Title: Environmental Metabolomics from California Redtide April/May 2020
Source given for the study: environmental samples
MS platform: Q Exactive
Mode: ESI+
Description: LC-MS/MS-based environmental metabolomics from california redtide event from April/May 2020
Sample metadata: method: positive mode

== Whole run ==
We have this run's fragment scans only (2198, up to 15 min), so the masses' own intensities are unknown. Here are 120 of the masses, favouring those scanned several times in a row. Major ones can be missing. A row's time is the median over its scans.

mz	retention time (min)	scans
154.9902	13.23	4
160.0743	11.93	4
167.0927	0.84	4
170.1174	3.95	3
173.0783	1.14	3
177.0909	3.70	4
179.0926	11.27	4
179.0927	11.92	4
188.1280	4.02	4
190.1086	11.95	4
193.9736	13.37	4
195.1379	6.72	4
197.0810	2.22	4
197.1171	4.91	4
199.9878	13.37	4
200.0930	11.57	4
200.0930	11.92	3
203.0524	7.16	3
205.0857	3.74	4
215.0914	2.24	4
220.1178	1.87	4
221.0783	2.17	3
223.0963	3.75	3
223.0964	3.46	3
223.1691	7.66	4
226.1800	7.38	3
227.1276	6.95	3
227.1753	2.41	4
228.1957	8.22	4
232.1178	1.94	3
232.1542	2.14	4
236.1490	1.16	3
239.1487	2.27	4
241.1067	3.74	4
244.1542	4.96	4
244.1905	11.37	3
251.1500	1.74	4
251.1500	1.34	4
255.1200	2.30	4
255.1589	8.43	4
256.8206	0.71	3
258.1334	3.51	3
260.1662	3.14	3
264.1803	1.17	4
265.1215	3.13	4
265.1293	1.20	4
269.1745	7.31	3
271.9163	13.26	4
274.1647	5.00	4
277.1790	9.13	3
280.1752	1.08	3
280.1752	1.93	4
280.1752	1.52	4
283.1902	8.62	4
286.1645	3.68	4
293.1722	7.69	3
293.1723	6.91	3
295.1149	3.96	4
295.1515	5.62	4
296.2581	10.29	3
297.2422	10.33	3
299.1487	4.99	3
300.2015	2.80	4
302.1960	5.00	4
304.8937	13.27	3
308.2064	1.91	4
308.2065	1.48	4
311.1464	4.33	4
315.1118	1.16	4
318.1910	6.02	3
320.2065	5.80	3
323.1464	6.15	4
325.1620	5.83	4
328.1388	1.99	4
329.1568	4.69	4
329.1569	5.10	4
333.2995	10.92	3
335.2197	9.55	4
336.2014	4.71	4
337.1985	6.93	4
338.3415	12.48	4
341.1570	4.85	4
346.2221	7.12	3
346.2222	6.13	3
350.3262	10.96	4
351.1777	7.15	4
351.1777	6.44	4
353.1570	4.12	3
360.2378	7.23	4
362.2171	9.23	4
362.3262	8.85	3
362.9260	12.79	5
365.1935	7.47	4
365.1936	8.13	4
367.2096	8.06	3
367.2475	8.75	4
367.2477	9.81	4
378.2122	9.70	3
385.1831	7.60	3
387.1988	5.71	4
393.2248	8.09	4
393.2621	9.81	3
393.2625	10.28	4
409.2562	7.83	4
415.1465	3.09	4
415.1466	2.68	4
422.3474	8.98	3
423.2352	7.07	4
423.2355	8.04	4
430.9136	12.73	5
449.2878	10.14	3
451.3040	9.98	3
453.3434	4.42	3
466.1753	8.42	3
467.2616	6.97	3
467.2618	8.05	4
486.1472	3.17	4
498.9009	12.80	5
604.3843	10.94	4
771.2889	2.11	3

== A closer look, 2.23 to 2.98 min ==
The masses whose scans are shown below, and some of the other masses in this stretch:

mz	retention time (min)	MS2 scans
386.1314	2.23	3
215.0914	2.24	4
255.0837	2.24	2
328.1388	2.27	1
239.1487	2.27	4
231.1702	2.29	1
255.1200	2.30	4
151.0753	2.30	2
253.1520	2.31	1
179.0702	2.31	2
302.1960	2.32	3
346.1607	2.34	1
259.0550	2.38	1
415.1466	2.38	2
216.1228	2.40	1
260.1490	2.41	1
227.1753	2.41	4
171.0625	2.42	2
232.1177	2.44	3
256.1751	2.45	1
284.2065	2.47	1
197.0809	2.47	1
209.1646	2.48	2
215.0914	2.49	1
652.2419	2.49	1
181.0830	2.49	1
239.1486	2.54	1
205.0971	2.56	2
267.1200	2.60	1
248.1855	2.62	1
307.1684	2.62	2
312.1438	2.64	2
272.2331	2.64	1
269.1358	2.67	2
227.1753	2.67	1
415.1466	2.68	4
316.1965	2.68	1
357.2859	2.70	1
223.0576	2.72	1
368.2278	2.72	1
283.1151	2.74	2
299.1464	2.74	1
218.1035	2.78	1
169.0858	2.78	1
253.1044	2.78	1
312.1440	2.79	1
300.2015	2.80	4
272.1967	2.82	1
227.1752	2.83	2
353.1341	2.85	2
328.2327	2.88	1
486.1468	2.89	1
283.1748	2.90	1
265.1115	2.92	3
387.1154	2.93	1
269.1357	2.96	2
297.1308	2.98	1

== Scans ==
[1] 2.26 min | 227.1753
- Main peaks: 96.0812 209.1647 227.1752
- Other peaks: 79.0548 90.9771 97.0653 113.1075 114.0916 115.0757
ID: Ion formula C12H23N2O2+; adduct and structure open. Confidence 0.99.
Peaks: 79.0548 C6H7+; 96.0812 C6H10N+; 113.1075 C6H13N2+; 114.0916 C6H12NO+; 115.0757 C6H11O2+; 209.1647 C12H21N2O+ (H2O lost); 227.1752 C12H23N2O2+ (precursor)

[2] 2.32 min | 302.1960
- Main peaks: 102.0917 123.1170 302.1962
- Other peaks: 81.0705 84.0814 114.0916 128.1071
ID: [M+H]+ of C15H27NO5; best candidate, uncertain: CC1(C)CC(OC(=O)CCC(=O)O)CC(C)(C)N1CCO. Confidence 0.65.
Peaks: 81.0705 C6H9+; 84.0814 C5H10N+; 102.0917 C5H12NO+; 123.1170 C9H15+; 302.1962 C15H28NO5+ (precursor)
Chance of each structure for C15H27NO5 [M+H]+: CC1(C)CC(OC(=O)CCC(=O)O)CC(C)(C)N1CCO, p=65%; CC1(C)CC(O)CC(C)(C)N1CCOC(=O)CCC(=O)O, p=5%; CCON1C(C)(C)CC(OC(=O)CCC(=O)O)CC1(C)C, p=4%; CC(O)N1C(C)(C)CC(OC(=O)CCC(=O)O)CC1(C)C, p=3%; not listed, p=23%

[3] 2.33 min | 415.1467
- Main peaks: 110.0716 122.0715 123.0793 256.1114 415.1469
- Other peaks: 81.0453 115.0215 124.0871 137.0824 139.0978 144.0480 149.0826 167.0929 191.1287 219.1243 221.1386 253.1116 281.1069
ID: Fragments with one fitting formula: 167.0929 C7H11N4O+, 149.0826 C7H9N4+, 139.0978 C6H11N4+, 137.0824 C6H9N4+, 124.0871 C6H10N3+, 122.0715 C6H8N3+, 110.0716 C5H8N3+, 81.0453 C4H5N2+. Candidate ion formulas, none certain: C17H27N4O4S2+, score 0.23.

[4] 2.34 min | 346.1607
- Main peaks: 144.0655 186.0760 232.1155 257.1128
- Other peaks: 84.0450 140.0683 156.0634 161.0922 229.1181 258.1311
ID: Elutes with scan 2, and together they fit one molecule, C15H27NO5, as [M+H]+ there and [M+2Na-H]+ here. From this scan alone: Ion formula probably C14H24N3O7+. Confidence 0.51.
Peaks: 84.0450 C4H6NO+; 144.0655 C6H10NO3+; 186.0760 C8H12NO4+; 229.1181 C10H17N2O4+; 257.1128 C11H17N2O5+ (C3H7NO2 lost); 258.1311 C7H20N3O7+ (C7H4 lost)

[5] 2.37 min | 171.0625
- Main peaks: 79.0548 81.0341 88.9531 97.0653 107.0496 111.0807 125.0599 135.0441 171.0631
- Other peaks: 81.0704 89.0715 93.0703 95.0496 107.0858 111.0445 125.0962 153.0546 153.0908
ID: C6H12NaO4+; most likely C6H12O4 as [M+Na]+. No structure assigned.

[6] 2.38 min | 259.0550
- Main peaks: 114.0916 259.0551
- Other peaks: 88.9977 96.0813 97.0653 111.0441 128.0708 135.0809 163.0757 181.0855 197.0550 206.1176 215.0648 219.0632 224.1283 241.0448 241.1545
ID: Precursor loses H2O to 241.0448.

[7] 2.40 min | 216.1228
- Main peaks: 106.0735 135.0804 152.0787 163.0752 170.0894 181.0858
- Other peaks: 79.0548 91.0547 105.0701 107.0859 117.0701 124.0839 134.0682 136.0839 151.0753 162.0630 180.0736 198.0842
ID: Ion formula C10H18NO4+; adduct and structure open. Confidence 0.96.
Peaks: 79.0548 C6H7+; 91.0547 C7H7+; 105.0701 C8H9+; 107.0859 C8H11+; 117.0701 C9H9+; 135.0804 C9H11O+; 151.0753 C9H11O2+; 163.0752 C10H11O2+ (2 H2O + NH3 lost); 181.0858 C10H13O3+ (H2O + NH3 lost)

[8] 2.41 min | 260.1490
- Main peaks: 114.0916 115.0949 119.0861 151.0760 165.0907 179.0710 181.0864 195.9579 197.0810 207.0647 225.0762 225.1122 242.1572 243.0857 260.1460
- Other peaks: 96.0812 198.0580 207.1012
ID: Ion formula probably C12H22NO5+. Confidence 0.73.
Peaks: 96.0812 C6H10N+; 114.0916 C6H12NO+; 119.0861 C9H11+; 151.0760 C9H11O2+; 165.0907 C10H13O2+; 179.0710 C10H11O3+; 181.0864 C10H13O3+; 197.0810 C10H13O4+; 207.1012 C12H15O3+ (2 H2O + NH3 lost); 225.1122 C12H17O4+ (H2O + NH3 lost)

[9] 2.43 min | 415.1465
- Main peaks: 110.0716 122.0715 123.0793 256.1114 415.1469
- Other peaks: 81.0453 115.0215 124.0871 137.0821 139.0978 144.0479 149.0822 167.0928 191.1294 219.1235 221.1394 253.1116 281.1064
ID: Fragments with one fitting formula: 167.0928 C7H11N4O+, 149.0822 C7H9N4+, 139.0978 C6H11N4+, 137.0821 C6H9N4+, 124.0871 C6H10N3+, 122.0715 C6H8N3+, 110.0716 C5H8N3+, 81.0453 C4H5N2+. Candidate ion formulas, none certain: C17H27N4O4S2+, score 0.23.

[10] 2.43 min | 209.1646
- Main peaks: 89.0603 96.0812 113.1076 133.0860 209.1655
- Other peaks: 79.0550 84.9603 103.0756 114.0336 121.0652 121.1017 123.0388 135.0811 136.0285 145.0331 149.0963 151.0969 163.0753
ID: Ion formula probably C12H21N2O+. A better scan would help confirm this. Confidence 0.80.
Peaks: 79.0550 C6H7+; 96.0812 C6H10N+; 113.1076 C6H13N2+ (C6H8O lost); 121.0652 C8H9O+ (C4H12N2 lost); 135.0811 C9H11O+ (C3H10N2 lost); 149.0963 C10H13O+ (C2H8N2 lost); 209.1655 C12H21N2O+ (precursor)

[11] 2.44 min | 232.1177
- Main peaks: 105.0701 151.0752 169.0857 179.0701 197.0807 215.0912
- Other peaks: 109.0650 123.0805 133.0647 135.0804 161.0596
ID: C10H18NO5+; most likely C10H14O5 as [M+NH4]+. No structure assigned. Confidence 0.94.
Peaks: 105.0701 C8H9+; 133.0647 C9H9O+; 135.0804 C9H11O+; 151.0752 C9H11O2+; 161.0596 C10H9O2+; 169.0857 C9H13O3+ (CH5NO2 lost); 179.0701 C10H11O3+ (2 H2O + NH3 lost); 197.0807 C10H13O4+ (H2O + NH3 lost); 215.0912 C10H15O5+ (NH3 lost)

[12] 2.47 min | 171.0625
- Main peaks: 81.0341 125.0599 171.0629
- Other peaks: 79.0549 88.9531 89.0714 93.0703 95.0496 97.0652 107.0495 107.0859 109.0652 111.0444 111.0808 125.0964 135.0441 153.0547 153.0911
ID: Ion formula probably C6H12NaO4+. A better scan would help confirm this.

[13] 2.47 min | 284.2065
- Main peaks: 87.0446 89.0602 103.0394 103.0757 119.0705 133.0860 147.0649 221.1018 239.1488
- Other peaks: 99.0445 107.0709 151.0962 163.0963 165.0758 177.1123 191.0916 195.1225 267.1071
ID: C12H30NO6+; most likely C12H26O6 as [M+NH4]+. No structure assigned. Confidence 0.89.
Peaks: 87.0446 C4H7O2+; 89.0602 C4H9O2+; 103.0394 C4H7O3+; 103.0757 C5H11O2+; 107.0709 C4H11O3+; 119.0705 C5H11O3+; 133.0860 C6H13O3+; 147.0649 C6H11O4+; 151.0962 C6H15O4+; 239.1488 C10H23O6+ (C2H7N lost)

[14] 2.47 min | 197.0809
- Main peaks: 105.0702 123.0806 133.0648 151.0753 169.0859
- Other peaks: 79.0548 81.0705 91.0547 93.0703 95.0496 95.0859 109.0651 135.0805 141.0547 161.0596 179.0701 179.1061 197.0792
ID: Elutes with scan 11, and together they fit one molecule, C10H14O5, as [M+NH4]+ there and [M+H-H2O]+ here. The ion is then C10H13O4+.
Peaks: 79.0548 C6H7+; 91.0547 C7H7+; 95.0496 C6H7O+; 95.0859 C7H11+; 105.0702 C8H9+ (C2H4O4 lost); 109.0651 C7H9O+ (C3H4O3 lost); 133.0648 C9H9O+ (CH2O2 + H2O lost); 135.0805 C9H11O+ (CH2O3 lost); 141.0547 C7H9O3+ (C3H4O lost); 151.0753 C9H11O2+ (CH2O2 lost); 161.0596 C10H9O2+ (2 H2O lost); 169.0859 C9H13O3+ (CO lost); 179.0701 C10H11O3+ (H2O lost); 197.0792 C10H13O4+ (precursor)

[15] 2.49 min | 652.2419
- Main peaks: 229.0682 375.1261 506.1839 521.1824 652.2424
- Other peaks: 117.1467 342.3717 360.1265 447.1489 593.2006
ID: Candidate ion formulas, none certain: C31H42NO12S+, score 0.64. Under C31H42NO12S+: assigned product ions: 521.1824 C29H29O9+, 506.1839 C25H32NO8S+, 447.1489 C23H27O7S+, 375.1261 C20H23O5S+, 360.1265 C19H22NO4S+, 229.0682 C14H13OS+.

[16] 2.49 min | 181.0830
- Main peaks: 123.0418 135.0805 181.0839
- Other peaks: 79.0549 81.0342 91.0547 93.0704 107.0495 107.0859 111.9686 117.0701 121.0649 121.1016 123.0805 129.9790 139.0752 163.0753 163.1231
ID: Ion formula probably C8H14NaO3+. Confidence 0.64.
Peaks: 79.0549 C6H7+; 81.0342 C5H5O+; 91.0547 C7H7+; 93.0704 C7H9+; 107.0859 C8H11+; 123.0418 C5H8NaO2+ (C3H6O lost); 181.0839 C8H14NaO3+ (precursor)
Chance of each structure for C8H14O3 [M+Na]+: 1-hydroxypropyl 2-methylbut-2-enoate, CC=C(C)C(=O)OC(O)CC, p=31%; 1-hydroxypropyl 3-methylbut-2-enoate, CCC(O)OC(=O)C=C(C)C, p=12%; not listed, p=57%

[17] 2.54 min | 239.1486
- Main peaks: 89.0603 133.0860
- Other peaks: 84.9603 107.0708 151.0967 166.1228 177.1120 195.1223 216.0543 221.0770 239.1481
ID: [M+H]+ of C10H22O6, probably pentaethylene glycol, OCCOCCOCCOCCOCCO. Confidence 0.84. Class: Organooxygen compounds.
Peaks: 89.0603 C4H9O2+; 133.0860 C6H13O3+; 239.1481 C10H23O6+ (precursor)
Chance of each structure for C10H22O6 [M+H]+: pentaethylene glycol, OCCOCCOCCOCCOCCO, p=84%; not listed, p=16%

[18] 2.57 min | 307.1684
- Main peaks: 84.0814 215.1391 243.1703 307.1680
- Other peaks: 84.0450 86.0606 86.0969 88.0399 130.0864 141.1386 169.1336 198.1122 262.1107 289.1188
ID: Candidate ion formulas, none certain: C13H27N2O4S+, score 0.90. If right, neutral C13H26N2O4S, [M+H]+. Under C13H27N2O4S+: peaks explained: 262.1107 C11H20NO4S+, 243.1703 C12H23N2O3+, 215.1391 C10H19N2O3+, 169.1336 C9H17N2O+, 86.0969 C5H12N+, 86.0606 C4H8NO+, 84.0814 C5H10N+, 84.0450 C4H6NO+.

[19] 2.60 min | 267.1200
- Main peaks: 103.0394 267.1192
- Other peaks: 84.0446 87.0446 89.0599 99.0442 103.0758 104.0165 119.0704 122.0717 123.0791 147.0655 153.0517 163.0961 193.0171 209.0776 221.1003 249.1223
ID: Fragments with one fitting formula: 147.0655 C6H11O4+, 122.0717 C6H8N3+, 119.0704 C5H11O3+, 103.0758 C5H11O2+, 103.0394 C4H7O3+, 87.0446 C4H7O2+, 84.0446 C4H6NO+. Candidate ion formulas, none certain: C10H15N6O3+, score 0.36.

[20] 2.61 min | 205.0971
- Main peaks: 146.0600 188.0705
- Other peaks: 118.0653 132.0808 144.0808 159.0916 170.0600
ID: [M+H]+ of Tryptophan (C11H12N2O2); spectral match. OC(=O)C(N)Cc1c[nH]c2ccccc12 The isomer O=C(O)CNCc1c[nH]c2ccccc12 fits about as well. Belongs to Indoles and derivatives.
Peaks: 118.0653 C8H8N+ (C3H5NO2 lost); 132.0808 C9H10N+ (C2H3NO2 lost); 144.0808 C10H10N+ (CH3NO2 lost); 146.0600 C9H8NO+ (C2H5NO lost); 159.0916 C10H11N2+ (CH2O2 lost); 170.0600 C11H8NO+ (H2O + NH3 lost); 188.0705 C11H10NO2+ (NH3 lost)

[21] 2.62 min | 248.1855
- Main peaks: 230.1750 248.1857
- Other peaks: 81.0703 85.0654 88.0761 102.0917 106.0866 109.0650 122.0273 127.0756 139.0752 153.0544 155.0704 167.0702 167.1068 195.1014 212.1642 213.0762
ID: Ion formula probably C12H26NO4+. Confidence 0.84.
Peaks: 81.0703 C6H9+; 85.0654 C5H9O+; 88.0761 C4H10NO+; 102.0917 C5H12NO+; 106.0866 C4H12NO2+; 109.0650 C7H9O+; 127.0756 C7H11O2+; 167.1068 C10H15O2+; 212.1642 C12H22NO2+ (2 H2O lost); 230.1750 C12H24NO3+ (H2O lost); 248.1857 C12H26NO4+ (precursor)

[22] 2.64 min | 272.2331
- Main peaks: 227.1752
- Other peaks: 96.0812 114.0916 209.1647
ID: Precursor loses C2H7N to 227.1752. Candidate ion formulas, none certain: C14H30N3O2+, score 0.80. If right, neutral C14H29N3O2, [M+H]+. Under C14H30N3O2+: assigned product ions: 227.1752 C12H23N2O2+, 209.1647 C12H21N2O+, 114.0916 C6H12NO+, 96.0812 C6H10N+.

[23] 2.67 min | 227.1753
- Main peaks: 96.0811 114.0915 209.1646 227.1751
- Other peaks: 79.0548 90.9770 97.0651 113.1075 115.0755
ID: Ion formula C12H23N2O2+; adduct and structure open. Confidence 0.99.
Peaks: 79.0548 C6H7+; 96.0811 C6H10N+; 113.1075 C6H13N2+; 114.0915 C6H12NO+; 209.1646 C12H21N2O+ (H2O lost); 227.1751 C12H23N2O2+ (precursor)

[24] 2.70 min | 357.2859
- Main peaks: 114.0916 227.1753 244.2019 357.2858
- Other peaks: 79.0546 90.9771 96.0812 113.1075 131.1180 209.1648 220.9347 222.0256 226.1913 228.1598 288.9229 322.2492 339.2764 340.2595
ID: C18H37N4O3+; most likely C18H36N4O3 as [M+H]+. No structure assigned. Confidence 0.98.
Peaks: 96.0812 C6H10N+; 113.1075 C6H13N2+; 114.0916 C6H12NO+; 131.1180 C6H15N2O+; 209.1648 C12H21N2O+; 226.1913 C12H24N3O+; 227.1753 C12H23N2O2+; 244.2019 C12H26N3O2+; 322.2492 C18H32N3O2+ (H2O + NH3 lost); 339.2764 C18H35N4O2+ (H2O lost); 340.2595 C18H34N3O3+ (NH3 lost); 357.2858 C18H37N4O3+ (precursor)
Chance of each structure for C18H36N4O3 [M+H]+: NCCCCCC(=O)NCCCCCC(=O)NCCCCCC(N)=O (in silico), p=21%; not listed, p=79%

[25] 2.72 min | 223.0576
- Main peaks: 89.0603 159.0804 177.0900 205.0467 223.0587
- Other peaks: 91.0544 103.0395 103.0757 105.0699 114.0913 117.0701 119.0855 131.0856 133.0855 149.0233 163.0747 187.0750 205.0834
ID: Ion formula probably C9H12NaO5+. This spectrum alone may not be enough to confirm it.

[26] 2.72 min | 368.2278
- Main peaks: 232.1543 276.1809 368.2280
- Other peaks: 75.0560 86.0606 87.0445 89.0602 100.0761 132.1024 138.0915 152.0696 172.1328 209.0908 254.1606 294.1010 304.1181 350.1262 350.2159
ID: Ion formula probably C16H34NO8+. Another ion of the same compound would help confirm this. Confidence 0.71.
Peaks: 86.0606 C4H8NO+; 87.0445 C4H7O2+; 89.0602 C4H9O2+; 100.0761 C5H10NO+; 132.1024 C6H14NO2+; 138.0915 C8H12NO+; 172.1328 C9H18NO2+; 232.1543 C11H22NO4+; 254.1606 C10H24NO6+; 276.1809 C13H26NO5+ (C3H8O3 lost); 368.2280 C16H34NO8+ (precursor)

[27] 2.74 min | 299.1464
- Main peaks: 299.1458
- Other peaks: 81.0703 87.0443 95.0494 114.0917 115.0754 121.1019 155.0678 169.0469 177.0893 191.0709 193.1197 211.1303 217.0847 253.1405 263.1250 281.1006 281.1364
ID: Ion formula probably C13H24NaO6+. Confidence 0.61.
Peaks: 81.0703 C6H9+; 87.0443 C4H7O2+; 95.0494 C6H7O+; 115.0754 C6H11O2+; 155.0678 C6H12NaO3+; 169.0469 C6H10NaO4+; 177.0893 C9H14NaO2+; 193.1197 C10H18NaO2+; 211.1303 C10H20NaO3+ (C3H4O3 lost); 281.1364 C13H22NaO5+ (H2O lost); 299.1458 C13H24NaO6+ (precursor)

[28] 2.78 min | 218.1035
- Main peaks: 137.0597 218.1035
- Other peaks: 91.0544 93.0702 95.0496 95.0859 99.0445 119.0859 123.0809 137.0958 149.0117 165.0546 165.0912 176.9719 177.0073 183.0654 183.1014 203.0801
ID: Fragments with one fitting formula: 165.0912 C10H13O2+, 99.0445 C5H7O2+.

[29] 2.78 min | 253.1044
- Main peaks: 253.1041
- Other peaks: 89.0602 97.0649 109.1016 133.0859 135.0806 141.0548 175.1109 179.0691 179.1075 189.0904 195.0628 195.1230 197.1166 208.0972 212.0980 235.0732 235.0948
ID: Ion formula probably C11H18NaO5+. Confidence 0.60.
Peaks: 89.0602 C4H9O2+; 97.0649 C6H9O+; 109.1016 C8H13+; 133.0859 C6H13O3+; 135.0806 C9H11O+; 141.0548 C7H9O3+; 179.0691 C8H12NaO3+ (C3H6O2 lost); 179.1075 C11H15O2+; 195.0628 C8H12NaO4+ (C3H6O lost); 235.0948 C11H16NaO4+ (H2O lost); 253.1041 C11H18NaO5+ (precursor)
Chance of each structure for C11H18O5 [M+Na]+: CC1(C)OCC2OC3OC(C)(C)OC3C2O1, p=15%; not listed, p=85%

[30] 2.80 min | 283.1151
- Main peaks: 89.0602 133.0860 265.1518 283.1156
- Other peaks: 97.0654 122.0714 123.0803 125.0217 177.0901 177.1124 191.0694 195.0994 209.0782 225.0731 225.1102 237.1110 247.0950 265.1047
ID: Ion formula probably C12H20NaO6+. Confidence 0.65.
Peaks: 89.0602 C4H9O2+; 133.0860 C6H13O3+; 177.1124 C8H17O4+; 225.0731 C9H14NaO5+ (C3H6O lost); 225.1102 C10H18NaO4+ (C2H2O2 lost); 265.1047 C12H18NaO5+ (H2O lost); 283.1156 C12H20NaO6+ (precursor)

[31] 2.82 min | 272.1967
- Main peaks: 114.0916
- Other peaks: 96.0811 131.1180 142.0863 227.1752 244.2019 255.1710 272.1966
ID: Ion formula C13H26N3O3+; adduct and structure open. Confidence 0.95. Class: Carboxylic acids and derivatives.
Peaks: 114.0916 C6H12NO+; 131.1180 C6H15N2O+; 142.0863 C7H12NO2+; 227.1752 C12H23N2O2+ (CH3NO lost); 244.2019 C12H26N3O2+ (CO lost); 255.1710 C13H23N2O3+ (NH3 lost); 272.1966 C13H26N3O3+ (precursor)
Chance of each structure for C13H25N3O3 [M+H]+: NC(=O)CCCCCNC(=O)CCCCCNC=O (in silico), p=10%; not listed, p=90%

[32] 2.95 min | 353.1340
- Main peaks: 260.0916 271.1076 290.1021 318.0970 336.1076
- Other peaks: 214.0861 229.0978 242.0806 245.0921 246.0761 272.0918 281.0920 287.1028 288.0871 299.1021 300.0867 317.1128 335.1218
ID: Ion formula C16H21N2O7+; adduct and structure open. Confidence 0.99.
Peaks: 214.0861 C13H12NO2+; 229.0978 C13H13N2O2+; 245.0921 C13H13N2O3+; 246.0761 C13H12NO4+; 260.0916 C14H14NO4+ (C2H7NO3 lost); 271.1076 C15H15N2O3+; 272.0918 C15H14NO4+; 281.0920 C16H13N2O3+; 287.1028 C15H15N2O4+; 288.0871 C15H14NO5+; 290.1021 C15H16NO5+ (CH5NO2 lost); 300.0867 C16H14NO5+ (2 H2O + NH3 lost); 318.0970 C16H16NO6+ (H2O + NH3 lost); 336.1076 C16H18NO7+ (NH3 lost)

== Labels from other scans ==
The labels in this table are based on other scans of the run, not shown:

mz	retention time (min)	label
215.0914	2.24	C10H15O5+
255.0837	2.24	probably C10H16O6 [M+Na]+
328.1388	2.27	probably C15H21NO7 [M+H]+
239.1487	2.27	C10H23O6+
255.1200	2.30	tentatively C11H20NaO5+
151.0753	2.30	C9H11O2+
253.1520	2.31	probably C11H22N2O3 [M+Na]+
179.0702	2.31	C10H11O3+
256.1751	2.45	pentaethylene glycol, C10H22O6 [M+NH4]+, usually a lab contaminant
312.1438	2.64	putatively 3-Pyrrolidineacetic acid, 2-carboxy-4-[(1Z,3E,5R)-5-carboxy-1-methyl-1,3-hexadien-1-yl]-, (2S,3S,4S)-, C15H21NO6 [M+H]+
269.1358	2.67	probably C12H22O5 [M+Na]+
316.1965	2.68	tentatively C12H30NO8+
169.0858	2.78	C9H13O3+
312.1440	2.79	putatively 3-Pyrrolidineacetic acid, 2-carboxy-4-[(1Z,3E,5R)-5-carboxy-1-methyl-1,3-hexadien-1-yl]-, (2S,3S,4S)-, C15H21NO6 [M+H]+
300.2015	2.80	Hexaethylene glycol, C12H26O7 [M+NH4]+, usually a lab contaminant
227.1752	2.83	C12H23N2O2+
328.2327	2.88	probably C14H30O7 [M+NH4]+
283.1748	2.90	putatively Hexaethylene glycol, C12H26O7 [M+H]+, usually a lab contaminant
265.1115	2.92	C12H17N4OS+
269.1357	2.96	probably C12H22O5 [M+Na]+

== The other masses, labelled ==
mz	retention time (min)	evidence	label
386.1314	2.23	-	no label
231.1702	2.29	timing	probably [M+H]+ of the molecule that gives 253.1520 (C11H22N2O3)
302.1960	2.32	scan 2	tentatively CC1(C)CC(OC(=O)CCC(=O)O)CC(C)(C)N1CCO, C15H27NO5 [M+H]+, usually a lab contaminant
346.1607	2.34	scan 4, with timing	tentatively C14H24N3O7+, though it may just be [M+2Na-H]+ of the molecule that gives 302.1960 (tentatively CC1(C)CC(OC(=O)CCC(=O)O)CC(C)(C)N1CCO), usually a lab contaminant
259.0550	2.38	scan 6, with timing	probably [M+2Na-H]+ of the molecule that gives 232.1177 (C10H14O5)
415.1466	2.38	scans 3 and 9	no label
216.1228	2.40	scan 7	C10H18NO4+
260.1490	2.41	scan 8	tentatively C12H22NO5+
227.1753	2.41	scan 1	C12H23N2O2+
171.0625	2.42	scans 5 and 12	probably C6H12O4 [M+Na]+
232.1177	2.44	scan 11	probably C10H14O5 [M+NH4]+
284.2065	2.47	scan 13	probably C12H26O6 [M+NH4]+
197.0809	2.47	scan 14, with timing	probably [M+H-H2O]+ of the molecule that gives 232.1177 (C10H14O5)
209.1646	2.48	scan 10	tentatively C12H21N2O+
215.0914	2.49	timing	probably [M+H]+ of the molecule that gives 232.1177 (C10H14O5)
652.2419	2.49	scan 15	no label
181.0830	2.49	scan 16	tentatively C8H14NaO3+
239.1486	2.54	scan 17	likely pentaethylene glycol, C10H22O6 [M+H]+, usually a lab contaminant
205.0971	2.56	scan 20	putatively Tryptophan or an isomer, C11H12N2O2 [M+H]+
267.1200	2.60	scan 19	no label
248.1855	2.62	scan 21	tentatively C12H26NO4+
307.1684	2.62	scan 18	no label
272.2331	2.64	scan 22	no label
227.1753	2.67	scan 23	C12H23N2O2+
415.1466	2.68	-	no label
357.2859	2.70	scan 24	probably C18H36N4O3 [M+H]+
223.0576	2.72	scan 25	tentatively C9H12NaO5+
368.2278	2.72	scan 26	tentatively C16H34NO8+
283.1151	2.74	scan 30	tentatively C12H20NaO6+
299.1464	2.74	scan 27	tentatively C13H24NaO6+
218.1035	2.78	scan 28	no label
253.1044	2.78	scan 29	tentatively C11H18NaO5+
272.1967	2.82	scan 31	C13H26N3O3+
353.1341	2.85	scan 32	C16H21N2O7+
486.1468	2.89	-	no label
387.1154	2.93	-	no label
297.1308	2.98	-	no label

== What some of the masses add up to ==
- At 2.31 min, 2 masses probably come from one molecule, C11H22N2O3: 253.1520 [M+Na]+ and 231.1702 [M+H]+.
- At 2.44 min, 4 masses probably come from one molecule, C10H14O5: 232.1177 [M+NH4]+, 215.0914 [M+H]+, 197.0809 [M+H-H2O]+ and 259.0550 [M+2Na-H]+.